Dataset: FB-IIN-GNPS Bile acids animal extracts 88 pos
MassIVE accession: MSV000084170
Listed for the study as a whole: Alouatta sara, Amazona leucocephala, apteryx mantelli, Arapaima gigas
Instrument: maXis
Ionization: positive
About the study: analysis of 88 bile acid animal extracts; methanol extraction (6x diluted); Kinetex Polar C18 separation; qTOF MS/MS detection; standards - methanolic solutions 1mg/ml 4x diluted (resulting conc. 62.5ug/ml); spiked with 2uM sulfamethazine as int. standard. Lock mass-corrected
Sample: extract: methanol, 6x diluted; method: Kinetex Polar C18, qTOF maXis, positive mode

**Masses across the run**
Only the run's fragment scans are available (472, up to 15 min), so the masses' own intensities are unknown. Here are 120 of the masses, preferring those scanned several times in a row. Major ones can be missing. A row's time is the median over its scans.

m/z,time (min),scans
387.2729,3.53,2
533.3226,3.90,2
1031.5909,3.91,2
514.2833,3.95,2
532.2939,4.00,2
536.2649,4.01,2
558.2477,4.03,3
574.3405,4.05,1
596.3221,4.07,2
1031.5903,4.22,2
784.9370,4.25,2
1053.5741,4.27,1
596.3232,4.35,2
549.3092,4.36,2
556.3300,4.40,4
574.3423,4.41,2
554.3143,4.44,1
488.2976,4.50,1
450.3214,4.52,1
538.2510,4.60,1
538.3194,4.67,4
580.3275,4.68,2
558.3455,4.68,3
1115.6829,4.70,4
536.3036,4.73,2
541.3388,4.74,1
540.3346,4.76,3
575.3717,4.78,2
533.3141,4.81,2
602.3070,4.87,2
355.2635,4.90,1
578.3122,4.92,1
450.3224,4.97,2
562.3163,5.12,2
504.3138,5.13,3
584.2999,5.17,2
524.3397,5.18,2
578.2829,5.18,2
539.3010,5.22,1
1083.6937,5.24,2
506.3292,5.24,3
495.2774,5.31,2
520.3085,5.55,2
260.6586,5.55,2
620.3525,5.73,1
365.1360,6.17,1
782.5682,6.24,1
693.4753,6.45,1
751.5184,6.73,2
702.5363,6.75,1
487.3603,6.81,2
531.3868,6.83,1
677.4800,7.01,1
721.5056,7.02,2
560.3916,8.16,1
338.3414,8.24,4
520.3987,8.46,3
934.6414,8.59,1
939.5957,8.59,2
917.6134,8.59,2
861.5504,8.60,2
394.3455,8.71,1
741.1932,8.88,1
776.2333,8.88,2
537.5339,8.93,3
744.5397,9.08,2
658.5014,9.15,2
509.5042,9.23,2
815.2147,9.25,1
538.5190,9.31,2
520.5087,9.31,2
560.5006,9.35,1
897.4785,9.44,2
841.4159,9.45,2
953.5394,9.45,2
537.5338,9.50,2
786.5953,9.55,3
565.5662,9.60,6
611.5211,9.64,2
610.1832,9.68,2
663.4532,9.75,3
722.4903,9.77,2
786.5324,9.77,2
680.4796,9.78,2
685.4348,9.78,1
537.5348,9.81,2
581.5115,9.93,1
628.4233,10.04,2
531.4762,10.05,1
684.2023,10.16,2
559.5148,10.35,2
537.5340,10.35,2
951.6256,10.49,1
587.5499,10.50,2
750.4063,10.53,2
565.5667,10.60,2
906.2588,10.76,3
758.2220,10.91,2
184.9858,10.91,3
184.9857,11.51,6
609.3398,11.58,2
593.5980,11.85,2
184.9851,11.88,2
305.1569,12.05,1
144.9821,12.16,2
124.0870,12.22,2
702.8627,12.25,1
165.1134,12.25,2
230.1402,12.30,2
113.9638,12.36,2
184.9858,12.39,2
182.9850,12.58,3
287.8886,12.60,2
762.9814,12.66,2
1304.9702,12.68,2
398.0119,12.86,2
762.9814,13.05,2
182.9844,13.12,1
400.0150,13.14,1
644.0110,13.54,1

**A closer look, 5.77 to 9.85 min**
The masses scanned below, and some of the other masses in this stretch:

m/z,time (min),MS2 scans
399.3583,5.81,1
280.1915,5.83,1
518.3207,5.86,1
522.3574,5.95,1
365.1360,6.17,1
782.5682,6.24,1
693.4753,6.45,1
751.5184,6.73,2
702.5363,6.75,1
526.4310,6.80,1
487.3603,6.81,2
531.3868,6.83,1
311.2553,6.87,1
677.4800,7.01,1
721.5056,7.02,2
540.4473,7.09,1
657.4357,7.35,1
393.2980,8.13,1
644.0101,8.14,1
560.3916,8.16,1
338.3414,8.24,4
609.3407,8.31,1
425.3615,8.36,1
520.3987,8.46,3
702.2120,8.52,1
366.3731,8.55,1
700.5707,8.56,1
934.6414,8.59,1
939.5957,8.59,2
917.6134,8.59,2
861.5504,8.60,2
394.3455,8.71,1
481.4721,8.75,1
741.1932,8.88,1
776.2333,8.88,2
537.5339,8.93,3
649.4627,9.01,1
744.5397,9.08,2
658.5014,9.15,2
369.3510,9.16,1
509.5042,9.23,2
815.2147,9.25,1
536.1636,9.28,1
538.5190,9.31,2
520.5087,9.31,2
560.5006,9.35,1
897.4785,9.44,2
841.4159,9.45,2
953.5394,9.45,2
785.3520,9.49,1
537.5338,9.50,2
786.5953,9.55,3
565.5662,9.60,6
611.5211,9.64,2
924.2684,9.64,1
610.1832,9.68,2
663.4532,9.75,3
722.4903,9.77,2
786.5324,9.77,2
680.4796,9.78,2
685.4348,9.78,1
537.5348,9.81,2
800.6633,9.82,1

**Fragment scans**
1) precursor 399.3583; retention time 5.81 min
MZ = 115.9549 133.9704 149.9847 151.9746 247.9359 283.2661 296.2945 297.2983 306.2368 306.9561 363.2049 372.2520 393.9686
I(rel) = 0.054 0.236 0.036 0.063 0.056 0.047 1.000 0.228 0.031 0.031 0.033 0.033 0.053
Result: Likely pendecamaine, CCCCCCCCCCCCCCCC(=O)NCCC[N+](C)(C)CC(=O)[O-] or a close isomer (C23H46N2O3, [M+H]+). Estimated probability 0.71.
Assigned peaks: m/z 296.2945 C19H38NO+ loss of C4H9NO2

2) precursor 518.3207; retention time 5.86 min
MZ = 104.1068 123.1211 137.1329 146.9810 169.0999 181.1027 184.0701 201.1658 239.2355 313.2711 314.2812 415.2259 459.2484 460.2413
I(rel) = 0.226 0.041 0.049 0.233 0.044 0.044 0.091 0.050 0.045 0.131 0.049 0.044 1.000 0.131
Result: Tentatively the lipid LPC 16:0 (C24H50NO7P, [M+Na]+). Estimated probability 0.69.
Assigned peaks: m/z 459.2484 C21H41NaO7P+ loss of C3H9N; m/z 146.9810 C2H5NaO4P+; m/z 137.1329 C10H17+; m/z 104.1068 C5H14NO+

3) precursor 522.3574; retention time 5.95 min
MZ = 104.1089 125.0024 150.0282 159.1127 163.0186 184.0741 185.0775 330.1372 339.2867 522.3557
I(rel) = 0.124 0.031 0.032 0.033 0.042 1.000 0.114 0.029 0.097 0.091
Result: Tentative composition C26H53NO7P+. This scan alone may not settle the call. Estimated probability 0.84.
Assigned peaks: m/z 522.3557 C26H53NO7P+ (precursor); m/z 184.0741 C5H15NO4P+

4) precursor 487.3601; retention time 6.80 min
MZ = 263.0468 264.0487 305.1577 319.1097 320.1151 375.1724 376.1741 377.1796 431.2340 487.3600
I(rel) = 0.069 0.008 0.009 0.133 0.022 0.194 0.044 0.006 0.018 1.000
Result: Tentative composition C25H52NaO7+. Another ion of the same compound would help confirm this.

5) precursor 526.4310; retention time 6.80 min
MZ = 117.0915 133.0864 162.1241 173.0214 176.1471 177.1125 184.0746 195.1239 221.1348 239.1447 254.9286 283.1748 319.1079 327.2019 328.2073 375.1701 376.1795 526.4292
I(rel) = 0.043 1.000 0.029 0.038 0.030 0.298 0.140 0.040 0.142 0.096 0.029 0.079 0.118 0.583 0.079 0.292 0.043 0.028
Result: Tentative composition C27H60NO8+. The call may need more than this one scan. Estimated probability 0.75.
Ranked candidates for C27H56O8 [M+NH4]+: CCCCCCCCCCCCCOCCOCCOCCOCCOCCOCCOCCO 8%; CCCCCCCCCCCC(C)OCCOCCOCCOCCOCCOCCOCCO (in silico) 7%; CC(C)CCCCCCCCCCOCCOCCOCCOCCOCCOCCOCCO 3%; CCCCC(CCCC)(CCCC)OCCOCCOCCOCCOCCOCCOCCO 3%; not listed 79%
Assigned peaks: m/z 526.4292 C27H60NO8+ (precursor); m/z 327.2019 C14H31O8+ loss of C13H29N; m/z 283.1748 C12H27O7+; m/z 117.0915 C6H13O2+

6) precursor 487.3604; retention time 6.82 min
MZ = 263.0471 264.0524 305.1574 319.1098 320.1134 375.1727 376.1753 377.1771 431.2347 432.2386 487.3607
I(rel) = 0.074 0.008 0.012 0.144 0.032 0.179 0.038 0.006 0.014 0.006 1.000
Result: Tentative composition C25H52NaO7+. Another ion of the same compound would help confirm this.

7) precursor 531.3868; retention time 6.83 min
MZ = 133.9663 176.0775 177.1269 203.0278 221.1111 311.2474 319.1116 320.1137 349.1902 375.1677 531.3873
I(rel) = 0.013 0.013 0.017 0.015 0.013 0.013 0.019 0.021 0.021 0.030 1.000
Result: Ion formula C27H56NaO8+; adduct and structure open. Another ion of the same compound would help confirm this.

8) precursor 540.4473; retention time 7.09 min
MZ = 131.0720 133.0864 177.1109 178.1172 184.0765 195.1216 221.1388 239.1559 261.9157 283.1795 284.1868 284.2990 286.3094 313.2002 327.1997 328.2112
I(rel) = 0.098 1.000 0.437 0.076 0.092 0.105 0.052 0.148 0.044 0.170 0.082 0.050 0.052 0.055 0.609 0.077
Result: Tentative composition C28H62NO8+. The call may need more than this one scan.

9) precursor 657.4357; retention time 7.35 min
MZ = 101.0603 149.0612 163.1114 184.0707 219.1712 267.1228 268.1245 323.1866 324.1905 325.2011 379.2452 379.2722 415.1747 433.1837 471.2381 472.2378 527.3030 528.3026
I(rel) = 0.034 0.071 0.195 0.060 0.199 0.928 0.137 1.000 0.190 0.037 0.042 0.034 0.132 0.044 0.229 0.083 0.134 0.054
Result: Ion formula C39H61O8+; adduct and structure open.

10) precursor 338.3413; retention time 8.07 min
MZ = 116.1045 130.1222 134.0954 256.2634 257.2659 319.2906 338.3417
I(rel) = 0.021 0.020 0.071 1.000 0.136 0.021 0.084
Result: Tentative composition C22H44NO+. This scan alone may not settle the call. Estimated probability 0.71.
Assigned peaks: m/z 338.3417 C22H44NO+ (precursor); m/z 256.2634 C16H34NO+ loss of C6H10

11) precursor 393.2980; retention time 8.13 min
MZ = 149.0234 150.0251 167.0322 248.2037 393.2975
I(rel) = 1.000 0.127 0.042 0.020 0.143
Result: Ion C22H42NaO4+, likely [M+Na]+ of C22H42O4; structure open.

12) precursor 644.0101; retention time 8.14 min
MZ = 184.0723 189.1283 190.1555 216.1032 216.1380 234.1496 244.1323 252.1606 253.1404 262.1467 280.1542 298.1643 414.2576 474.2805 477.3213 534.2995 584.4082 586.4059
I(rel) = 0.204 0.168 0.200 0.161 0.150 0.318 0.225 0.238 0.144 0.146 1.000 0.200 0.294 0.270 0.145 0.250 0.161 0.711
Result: No formula scored well. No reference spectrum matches.

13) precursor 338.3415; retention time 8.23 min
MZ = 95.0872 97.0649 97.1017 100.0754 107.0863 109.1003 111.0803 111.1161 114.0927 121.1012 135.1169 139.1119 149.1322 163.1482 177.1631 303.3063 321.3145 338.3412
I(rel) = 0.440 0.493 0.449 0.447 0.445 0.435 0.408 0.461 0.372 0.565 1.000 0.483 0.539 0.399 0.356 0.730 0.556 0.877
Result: Tentatively the lipid FA 22:1 amide (C22H43NO, [M+H]+). Estimated probability 0.56.
Assigned peaks: m/z 338.3412 C22H44NO+ (precursor); m/z 321.3145 C22H41O+ loss of NH3; m/z 177.1631 C13H21+; m/z 163.1482 C12H19+; m/z 149.1322 C11H17+; m/z 139.1119 C9H15O+ loss of C13H29N; m/z 135.1169 C10H15+; m/z 121.1012 C9H13+; m/z 111.1161 C8H15+; m/z 111.0803 C7H11O+; m/z 109.1003 C8H13+; m/z 107.0863 C8H11+; m/z 100.0754 C5H10NO+; m/z 97.1017 C7H13+; m/z 97.0649 C6H9O+

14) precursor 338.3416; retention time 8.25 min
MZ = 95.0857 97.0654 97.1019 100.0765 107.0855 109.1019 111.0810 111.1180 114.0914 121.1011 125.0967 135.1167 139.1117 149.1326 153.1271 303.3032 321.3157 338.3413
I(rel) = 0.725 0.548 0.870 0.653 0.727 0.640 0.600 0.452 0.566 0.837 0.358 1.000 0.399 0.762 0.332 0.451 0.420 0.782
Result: Tentatively the lipid FA 22:1 amide (C22H43NO, [M+H]+). Estimated probability 0.50.
Assigned peaks: m/z 338.3413 C22H44NO+ (precursor); m/z 321.3157 C22H41O+ loss of NH3; m/z 153.1271 C10H17O+ loss of C12H27N; m/z 149.1326 C11H17+; m/z 139.1117 C9H15O+ loss of C13H29N; m/z 135.1167 C10H15+; m/z 125.0967 C8H13O+; m/z 121.1011 C9H13+; m/z 114.0914 C6H12NO+; m/z 111.0810 C7H11O+; m/z 109.1019 C8H13+; m/z 107.0855 C8H11+; m/z 100.0765 C5H10NO+; m/z 97.1019 C7H13+; m/z 97.0654 C6H9O+; m/z 95.0857 C7H11+

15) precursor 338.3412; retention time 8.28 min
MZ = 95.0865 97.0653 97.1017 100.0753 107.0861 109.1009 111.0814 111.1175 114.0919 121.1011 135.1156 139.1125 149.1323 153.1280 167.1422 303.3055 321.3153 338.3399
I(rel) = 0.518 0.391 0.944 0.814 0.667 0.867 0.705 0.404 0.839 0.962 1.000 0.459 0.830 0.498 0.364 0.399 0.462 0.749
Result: Ion formula C22H44NO+; adduct and structure open. Estimated probability 1.00. Likely class: Fatty Acyls.
Assigned peaks: m/z 338.3399 C22H44NO+ (precursor); m/z 321.3153 C22H41O+ loss of NH3; m/z 303.3055 C22H39+ loss of H2O + NH3; m/z 167.1422 C11H19O+ loss of C11H25N; m/z 153.1280 C10H17O+ loss of C12H27N; m/z 149.1323 C11H17+; m/z 139.1125 C9H15O+ loss of C13H29N; m/z 121.1011 C9H13+; m/z 114.0919 C6H12NO+; m/z 111.1175 C8H15+; m/z 111.0814 C7H11O+; m/z 109.1009 C8H13+; m/z 107.0861 C8H11+; m/z 100.0753 C5H10NO+; m/z 97.1017 C7H13+; m/z 97.0653 C6H9O+

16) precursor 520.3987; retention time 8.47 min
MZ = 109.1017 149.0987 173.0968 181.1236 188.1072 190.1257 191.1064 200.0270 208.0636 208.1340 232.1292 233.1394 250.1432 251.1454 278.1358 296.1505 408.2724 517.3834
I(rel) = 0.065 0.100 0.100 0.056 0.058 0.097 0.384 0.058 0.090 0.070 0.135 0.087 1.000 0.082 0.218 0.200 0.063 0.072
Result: Low-mass fragments fit 109.1017 C8H13+. No formula scored well. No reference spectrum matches.

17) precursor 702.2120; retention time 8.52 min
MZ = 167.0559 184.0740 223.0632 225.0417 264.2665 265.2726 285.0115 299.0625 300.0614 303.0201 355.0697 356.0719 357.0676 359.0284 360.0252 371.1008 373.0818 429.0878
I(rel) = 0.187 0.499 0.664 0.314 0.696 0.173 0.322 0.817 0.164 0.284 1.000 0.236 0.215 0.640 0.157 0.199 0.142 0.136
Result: Likely siloxane background ion. Estimated probability 0.95.

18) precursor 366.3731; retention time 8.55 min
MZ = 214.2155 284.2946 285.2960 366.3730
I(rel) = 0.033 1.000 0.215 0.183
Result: Likely N-cyclohexyloctadecanamide, CCCCCCCCCCCCCCCCCC(=O)NC1CCCCC1 or a close isomer (C24H47NO, [M+H]+). Estimated probability 0.77. Likely class: Fatty Acyls.
Assigned peaks: m/z 366.3730 C24H48NO+ (precursor); m/z 284.2946 C18H38NO+ loss of C6H10

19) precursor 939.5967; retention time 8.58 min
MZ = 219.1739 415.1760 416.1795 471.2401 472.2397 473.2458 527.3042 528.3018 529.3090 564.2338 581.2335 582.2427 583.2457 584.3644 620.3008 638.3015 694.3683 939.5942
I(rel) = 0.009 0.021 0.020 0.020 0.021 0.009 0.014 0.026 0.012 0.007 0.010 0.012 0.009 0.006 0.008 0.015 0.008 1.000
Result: Tentative composition C56H84NaO10+. Estimated probability 0.57.
Ranked candidates for C56H84O10 [M+Na]+: CC(C)(C)c1cc(CCC(=O)OCC(CO)(COC(=O)CCc2cc(C(C)(C)C)c(O)c(C(C)(C)C)c2)COC(=O)CCc2cc(C(C)(C)C)c(O)c(C(C)(C)C)c2)cc(C(C)(C)C)c1O 38%; not listed 62%
Assigned peaks: m/z 939.5942 C56H84NaO10+ (precursor); m/z 694.3683 C38H55NaO10+•; m/z 582.2427 C30H39NaO10+•; m/z 529.3090 C36H42NaO2+; m/z 472.2397 C34H32O2+•; m/z 416.1795 C21H29NaO7+•; m/z 415.1760 C23H27O7+; m/z 219.1739 C15H23O+

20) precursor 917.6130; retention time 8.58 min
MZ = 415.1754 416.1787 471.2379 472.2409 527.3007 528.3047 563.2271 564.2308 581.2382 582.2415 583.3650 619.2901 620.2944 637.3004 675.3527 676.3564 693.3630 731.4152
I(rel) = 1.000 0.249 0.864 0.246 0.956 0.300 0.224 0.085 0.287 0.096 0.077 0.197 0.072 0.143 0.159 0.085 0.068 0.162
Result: Tentatively CC(C)(C)c1cc(CCC(=O)OCC(CO)(COC(=O)CCc2cc(C(C)(C)C)c(O)c(C(C)(C)C)c2)COC(=O)CCc2cc(C(C)(C)C)c(O)c(C(C)(C)C)c2)cc(C(C)(C)C)c1O (C56H84O10, [M+H]+). This scan alone may not settle the call. Estimated probability 0.68.
Ranked candidates for C56H84O10 [M+H]+: CC(C)(C)c1cc(CCC(=O)OCC(CO)(COC(=O)CCc2cc(C(C)(C)C)c(O)c(C(C)(C)C)c2)COC(=O)CCc2cc(C(C)(C)C)c(O)c(C(C)(C)C)c2)cc(C(C)(C)C)c1O 68%; not listed 32%
Assigned peaks: m/z 731.4152 C44H59O9+ loss of C12H26O; m/z 693.3630 C40H53O10+; m/z 675.3527 C40H51O9+; m/z 637.3004 C36H45O10+; m/z 619.2901 C36H43O9+; m/z 581.2382 C32H37O10+; m/z 563.2271 C32H35O9+; m/z 527.3007 C31H43O7+; m/z 471.2379 C27H35O7+; m/z 415.1754 C23H27O7+

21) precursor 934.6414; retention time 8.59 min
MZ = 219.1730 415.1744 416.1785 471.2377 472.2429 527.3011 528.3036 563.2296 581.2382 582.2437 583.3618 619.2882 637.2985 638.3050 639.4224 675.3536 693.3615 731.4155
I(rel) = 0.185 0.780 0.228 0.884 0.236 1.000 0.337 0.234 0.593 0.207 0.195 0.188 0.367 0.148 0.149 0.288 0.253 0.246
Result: Appears at about the same time as scan 20, and the two masses fit one molecule, C56H84O10, as [M+H]+ there and [M+NH4]+ here. That would make the ion C56H88NO10+.
Assigned peaks: m/z 693.3615 C40H53O10+; m/z 637.2985 C36H45O10+; m/z 583.3618 C35H51O7+; m/z 581.2382 C32H37O10+; m/z 527.3011 C31H43O7+; m/z 471.2377 C27H35O7+; m/z 415.1744 C23H27O7+

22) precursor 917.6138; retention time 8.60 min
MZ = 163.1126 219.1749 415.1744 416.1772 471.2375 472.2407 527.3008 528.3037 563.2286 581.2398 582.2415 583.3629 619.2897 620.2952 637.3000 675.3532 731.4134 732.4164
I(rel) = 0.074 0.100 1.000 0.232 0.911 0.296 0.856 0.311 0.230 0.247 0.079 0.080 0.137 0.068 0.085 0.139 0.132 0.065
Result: Tentatively CC(C)(C)c1cc(CCC(=O)OCC(CO)(COC(=O)CCc2cc(C(C)(C)C)c(O)c(C(C)(C)C)c2)COC(=O)CCc2cc(C(C)(C)C)c(O)c(C(C)(C)C)c2)cc(C(C)(C)C)c1O (C56H84O10, [M+H]+). This scan alone may not settle the call. Estimated probability 0.68.
Ranked candidates for C56H84O10 [M+H]+: CC(C)(C)c1cc(CCC(=O)OCC(CO)(COC(=O)CCc2cc(C(C)(C)C)c(O)c(C(C)(C)C)c2)COC(=O)CCc2cc(C(C)(C)C)c(O)c(C(C)(C)C)c2)cc(C(C)(C)C)c1O 68%; not listed 32%
Assigned peaks: m/z 731.4134 C44H59O9+ loss of C12H26O; m/z 675.3532 C40H51O9+; m/z 637.3000 C36H45O10+; m/z 619.2897 C36H43O9+; m/z 583.3629 C35H51O7+; m/z 581.2398 C32H37O10+; m/z 563.2286 C32H35O9+; m/z 527.3008 C31H43O7+; m/z 471.2375 C27H35O7+; m/z 415.1744 C23H27O7+; m/z 219.1749 C15H23O+; m/z 163.1126 C11H15O+

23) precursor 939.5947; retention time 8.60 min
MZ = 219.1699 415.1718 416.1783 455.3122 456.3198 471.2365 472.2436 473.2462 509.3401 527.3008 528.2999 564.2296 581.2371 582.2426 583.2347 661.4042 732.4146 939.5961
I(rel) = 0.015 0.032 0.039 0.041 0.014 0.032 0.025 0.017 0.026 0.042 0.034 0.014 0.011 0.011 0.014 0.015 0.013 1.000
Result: Comes out with scan 20, and together they fit one molecule, C56H84O10, as [M+H]+ there and [M+Na]+ here. Tentatively CC(C)(C)c1cc(CCC(=O)OCC(CO)(COC(=O)CCc2cc(C(C)(C)C)c(O)c(C(C)(C)C)c2)COC(=O)CCc2cc(C(C)(C)C)c(O)c(C(C)(C)C)c2)cc(C(C)(C)C)c1O (C56H84O10, [M+Na]+). Another ion of the same compound would help confirm this. Estimated probability 0.66.
Assigned peaks: m/z 582.2426 C30H39NaO10+•; m/z 527.3008 C31H43O7+; m/z 472.2436 C25H37NaO7+•; m/z 456.3198 C27H45NaO4+•; m/z 455.3122 C27H44NaO4+; m/z 416.1783 C30H24O2+•; m/z 415.1718 C21H28NaO7+

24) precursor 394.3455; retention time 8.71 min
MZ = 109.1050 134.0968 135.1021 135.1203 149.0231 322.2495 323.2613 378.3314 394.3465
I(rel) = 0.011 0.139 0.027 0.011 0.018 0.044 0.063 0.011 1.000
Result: Tentative composition C28H44N+. This scan alone may not settle the call. Estimated probability 0.77.
Ranked candidates for C28H43N [M+H]+: DODPA, CC(C)(C)CC(C)(C)c1ccc(Nc2ccc(C(C)(C)CC(C)(C)C)cc2)cc1 34%; CCCCCC(C)(C)c1ccc(Nc2ccc(C(C)(C)CCCCC)cc2)cc1 12%; CCC(C)(C)C(C)(C)c1ccc(Nc2ccc(C(C)(C)C(C)(C)CC)cc2)cc1 5%; not listed 49%
Assigned peaks: m/z 394.3465 C28H44N+ (precursor); m/z 323.2613 C23H33N+•; m/z 134.0968 C9H12N+

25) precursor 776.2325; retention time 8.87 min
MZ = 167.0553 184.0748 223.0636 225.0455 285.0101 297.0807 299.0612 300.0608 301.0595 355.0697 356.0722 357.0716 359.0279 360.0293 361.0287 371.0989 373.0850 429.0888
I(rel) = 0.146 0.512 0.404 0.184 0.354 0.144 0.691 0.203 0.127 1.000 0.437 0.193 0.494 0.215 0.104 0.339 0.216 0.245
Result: Likely siloxane background ion. Estimated probability 0.95.

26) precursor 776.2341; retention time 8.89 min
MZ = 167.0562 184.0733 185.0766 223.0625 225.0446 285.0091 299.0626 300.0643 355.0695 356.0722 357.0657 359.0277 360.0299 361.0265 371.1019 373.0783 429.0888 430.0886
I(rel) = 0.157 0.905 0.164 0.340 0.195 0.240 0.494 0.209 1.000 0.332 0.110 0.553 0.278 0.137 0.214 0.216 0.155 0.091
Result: Likely siloxane background ion. Estimated probability 0.95.

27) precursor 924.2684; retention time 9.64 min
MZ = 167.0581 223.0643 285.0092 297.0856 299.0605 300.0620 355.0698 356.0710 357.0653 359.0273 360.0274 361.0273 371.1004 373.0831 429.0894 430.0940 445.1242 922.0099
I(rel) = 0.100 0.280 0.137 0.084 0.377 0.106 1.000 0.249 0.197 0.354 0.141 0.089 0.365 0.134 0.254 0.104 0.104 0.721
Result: Likely siloxane background ion. Estimated probability 0.95.

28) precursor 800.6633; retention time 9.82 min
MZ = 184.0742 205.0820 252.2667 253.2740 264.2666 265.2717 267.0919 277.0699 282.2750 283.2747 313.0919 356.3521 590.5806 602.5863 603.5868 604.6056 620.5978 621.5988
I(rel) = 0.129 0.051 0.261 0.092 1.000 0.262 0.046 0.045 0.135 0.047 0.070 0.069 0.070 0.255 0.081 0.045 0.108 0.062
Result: Ion formula C46H90NO9+; adduct and structure open.

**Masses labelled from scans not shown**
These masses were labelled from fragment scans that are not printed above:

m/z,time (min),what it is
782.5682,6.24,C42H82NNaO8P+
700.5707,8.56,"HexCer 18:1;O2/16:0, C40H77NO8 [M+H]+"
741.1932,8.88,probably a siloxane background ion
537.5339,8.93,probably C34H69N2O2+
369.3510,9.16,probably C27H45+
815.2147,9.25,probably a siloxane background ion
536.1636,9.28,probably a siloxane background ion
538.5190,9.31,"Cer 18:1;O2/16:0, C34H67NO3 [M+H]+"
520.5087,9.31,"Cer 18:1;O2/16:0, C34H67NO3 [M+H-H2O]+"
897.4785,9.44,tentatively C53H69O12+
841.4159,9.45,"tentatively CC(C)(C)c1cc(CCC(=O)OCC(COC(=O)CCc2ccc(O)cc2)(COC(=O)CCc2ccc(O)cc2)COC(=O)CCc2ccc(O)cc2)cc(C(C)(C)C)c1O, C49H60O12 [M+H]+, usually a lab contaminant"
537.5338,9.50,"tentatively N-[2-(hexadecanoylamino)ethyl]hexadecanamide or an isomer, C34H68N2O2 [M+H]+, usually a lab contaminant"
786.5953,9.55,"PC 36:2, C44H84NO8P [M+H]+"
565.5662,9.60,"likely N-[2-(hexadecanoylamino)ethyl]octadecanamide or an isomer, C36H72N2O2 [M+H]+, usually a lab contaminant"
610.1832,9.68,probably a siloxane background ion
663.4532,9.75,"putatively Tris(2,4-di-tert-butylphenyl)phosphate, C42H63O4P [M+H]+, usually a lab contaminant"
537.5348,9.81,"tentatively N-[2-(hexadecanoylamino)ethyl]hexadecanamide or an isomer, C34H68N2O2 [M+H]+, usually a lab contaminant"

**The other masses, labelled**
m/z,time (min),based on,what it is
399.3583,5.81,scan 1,"likely pendecamaine or an isomer, C23H46N2O3 [M+H]+, usually a lab contaminant"
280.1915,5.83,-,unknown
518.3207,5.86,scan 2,"tentatively LPC 16:0, C24H50NO7P [M+Na]+"
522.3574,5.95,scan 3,tentatively C26H53NO7P+
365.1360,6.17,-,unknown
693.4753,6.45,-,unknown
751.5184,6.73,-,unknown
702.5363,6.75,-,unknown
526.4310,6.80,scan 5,tentatively C27H60NO8+
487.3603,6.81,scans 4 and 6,tentatively C25H52NaO7+
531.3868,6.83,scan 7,probably C27H56NaO8+
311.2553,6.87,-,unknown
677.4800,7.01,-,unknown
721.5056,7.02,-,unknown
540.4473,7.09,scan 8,tentatively C28H62NO8+
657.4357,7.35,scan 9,probably C39H61O8+
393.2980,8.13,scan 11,probably C22H42O4 [M+Na]+
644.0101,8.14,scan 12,unknown
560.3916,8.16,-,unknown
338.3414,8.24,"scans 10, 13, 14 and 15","tentatively FA 22:1 amide, C22H43NO [M+H]+, usually a lab contaminant"
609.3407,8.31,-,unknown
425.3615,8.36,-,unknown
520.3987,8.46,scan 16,unknown
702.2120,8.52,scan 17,probably a siloxane background ion
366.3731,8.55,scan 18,"likely N-cyclohexyloctadecanamide or an isomer, C24H47NO [M+H]+, usually a lab contaminant"
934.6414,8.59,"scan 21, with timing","probably [M+NH4]+ of the molecule that gives 917.6134 (C56H84O10), usually a lab contaminant"
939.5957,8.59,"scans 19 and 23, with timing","probably [M+Na]+ of the molecule that gives 917.6134 (C56H84O10), usually a lab contaminant"
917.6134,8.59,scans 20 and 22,"tentatively CC(C)(C)c1cc(CCC(=O)OCC(CO)(COC(=O)CCc2cc(C(C)(C)C)c(O)c(C(C)(C)C)c2)COC(=O)CCc2cc(C(C)(C)C)c(O)c(C(C)(C)C)c2)cc(C(C)(C)C)c1O, C56H84O10 [M+H]+, usually a lab contaminant"
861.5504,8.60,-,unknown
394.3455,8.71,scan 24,tentatively C28H44N+
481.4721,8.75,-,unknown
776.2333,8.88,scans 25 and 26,probably a siloxane background ion
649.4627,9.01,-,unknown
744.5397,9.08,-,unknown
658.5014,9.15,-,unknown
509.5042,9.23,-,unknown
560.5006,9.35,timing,probably [M+Na]+ of the molecule that gives 538.5190 (Cer 18:1;O2/16:0)
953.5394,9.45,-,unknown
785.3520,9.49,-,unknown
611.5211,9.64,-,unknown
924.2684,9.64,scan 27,probably a siloxane background ion
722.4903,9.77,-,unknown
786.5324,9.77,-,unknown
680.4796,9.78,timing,"probably [M+NH4]+ of the molecule that gives 663.4532 (putatively Tris(2,4-di-tert-butylphenyl)phosphate), usually a lab contaminant"
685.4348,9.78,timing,"probably [M+Na]+ of the molecule that gives 663.4532 (putatively Tris(2,4-di-tert-butylphenyl)phosphate), usually a lab contaminant"
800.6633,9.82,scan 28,probably C46H90NO9+

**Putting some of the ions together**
- At 8.59 min, 3 masses probably come from one molecule, tentatively CC(C)(C)c1cc(CCC(=O)OCC(CO)(COC(=O)CCc2cc(C(C)(C)C)c(O)c(C(C)(C)C)c2)COC(=O)CCc2cc(C(C)(C)C)c(O)c(C(C)(C)C)c2)cc(C(C)(C)C)c1O (C56H84O10), usually a lab contaminant: 917.6134 [M+H]+, 939.5957 [M+Na]+ and 934.6414 [M+NH4]+.
- At 9.31 min, 2 masses probably come from one molecule, Cer 18:1;O2/16:0 (C34H67NO3): 538.5190 [M+H]+ and 560.5006 [M+Na]+.
- At 9.75 min, 3 masses probably come from one molecule, putatively Tris(2,4-di-tert-butylphenyl)phosphate (C42H63O4P), usually a lab contaminant: 663.4532 [M+H]+, 685.4348 [M+Na]+ and 680.4796 [M+NH4]+.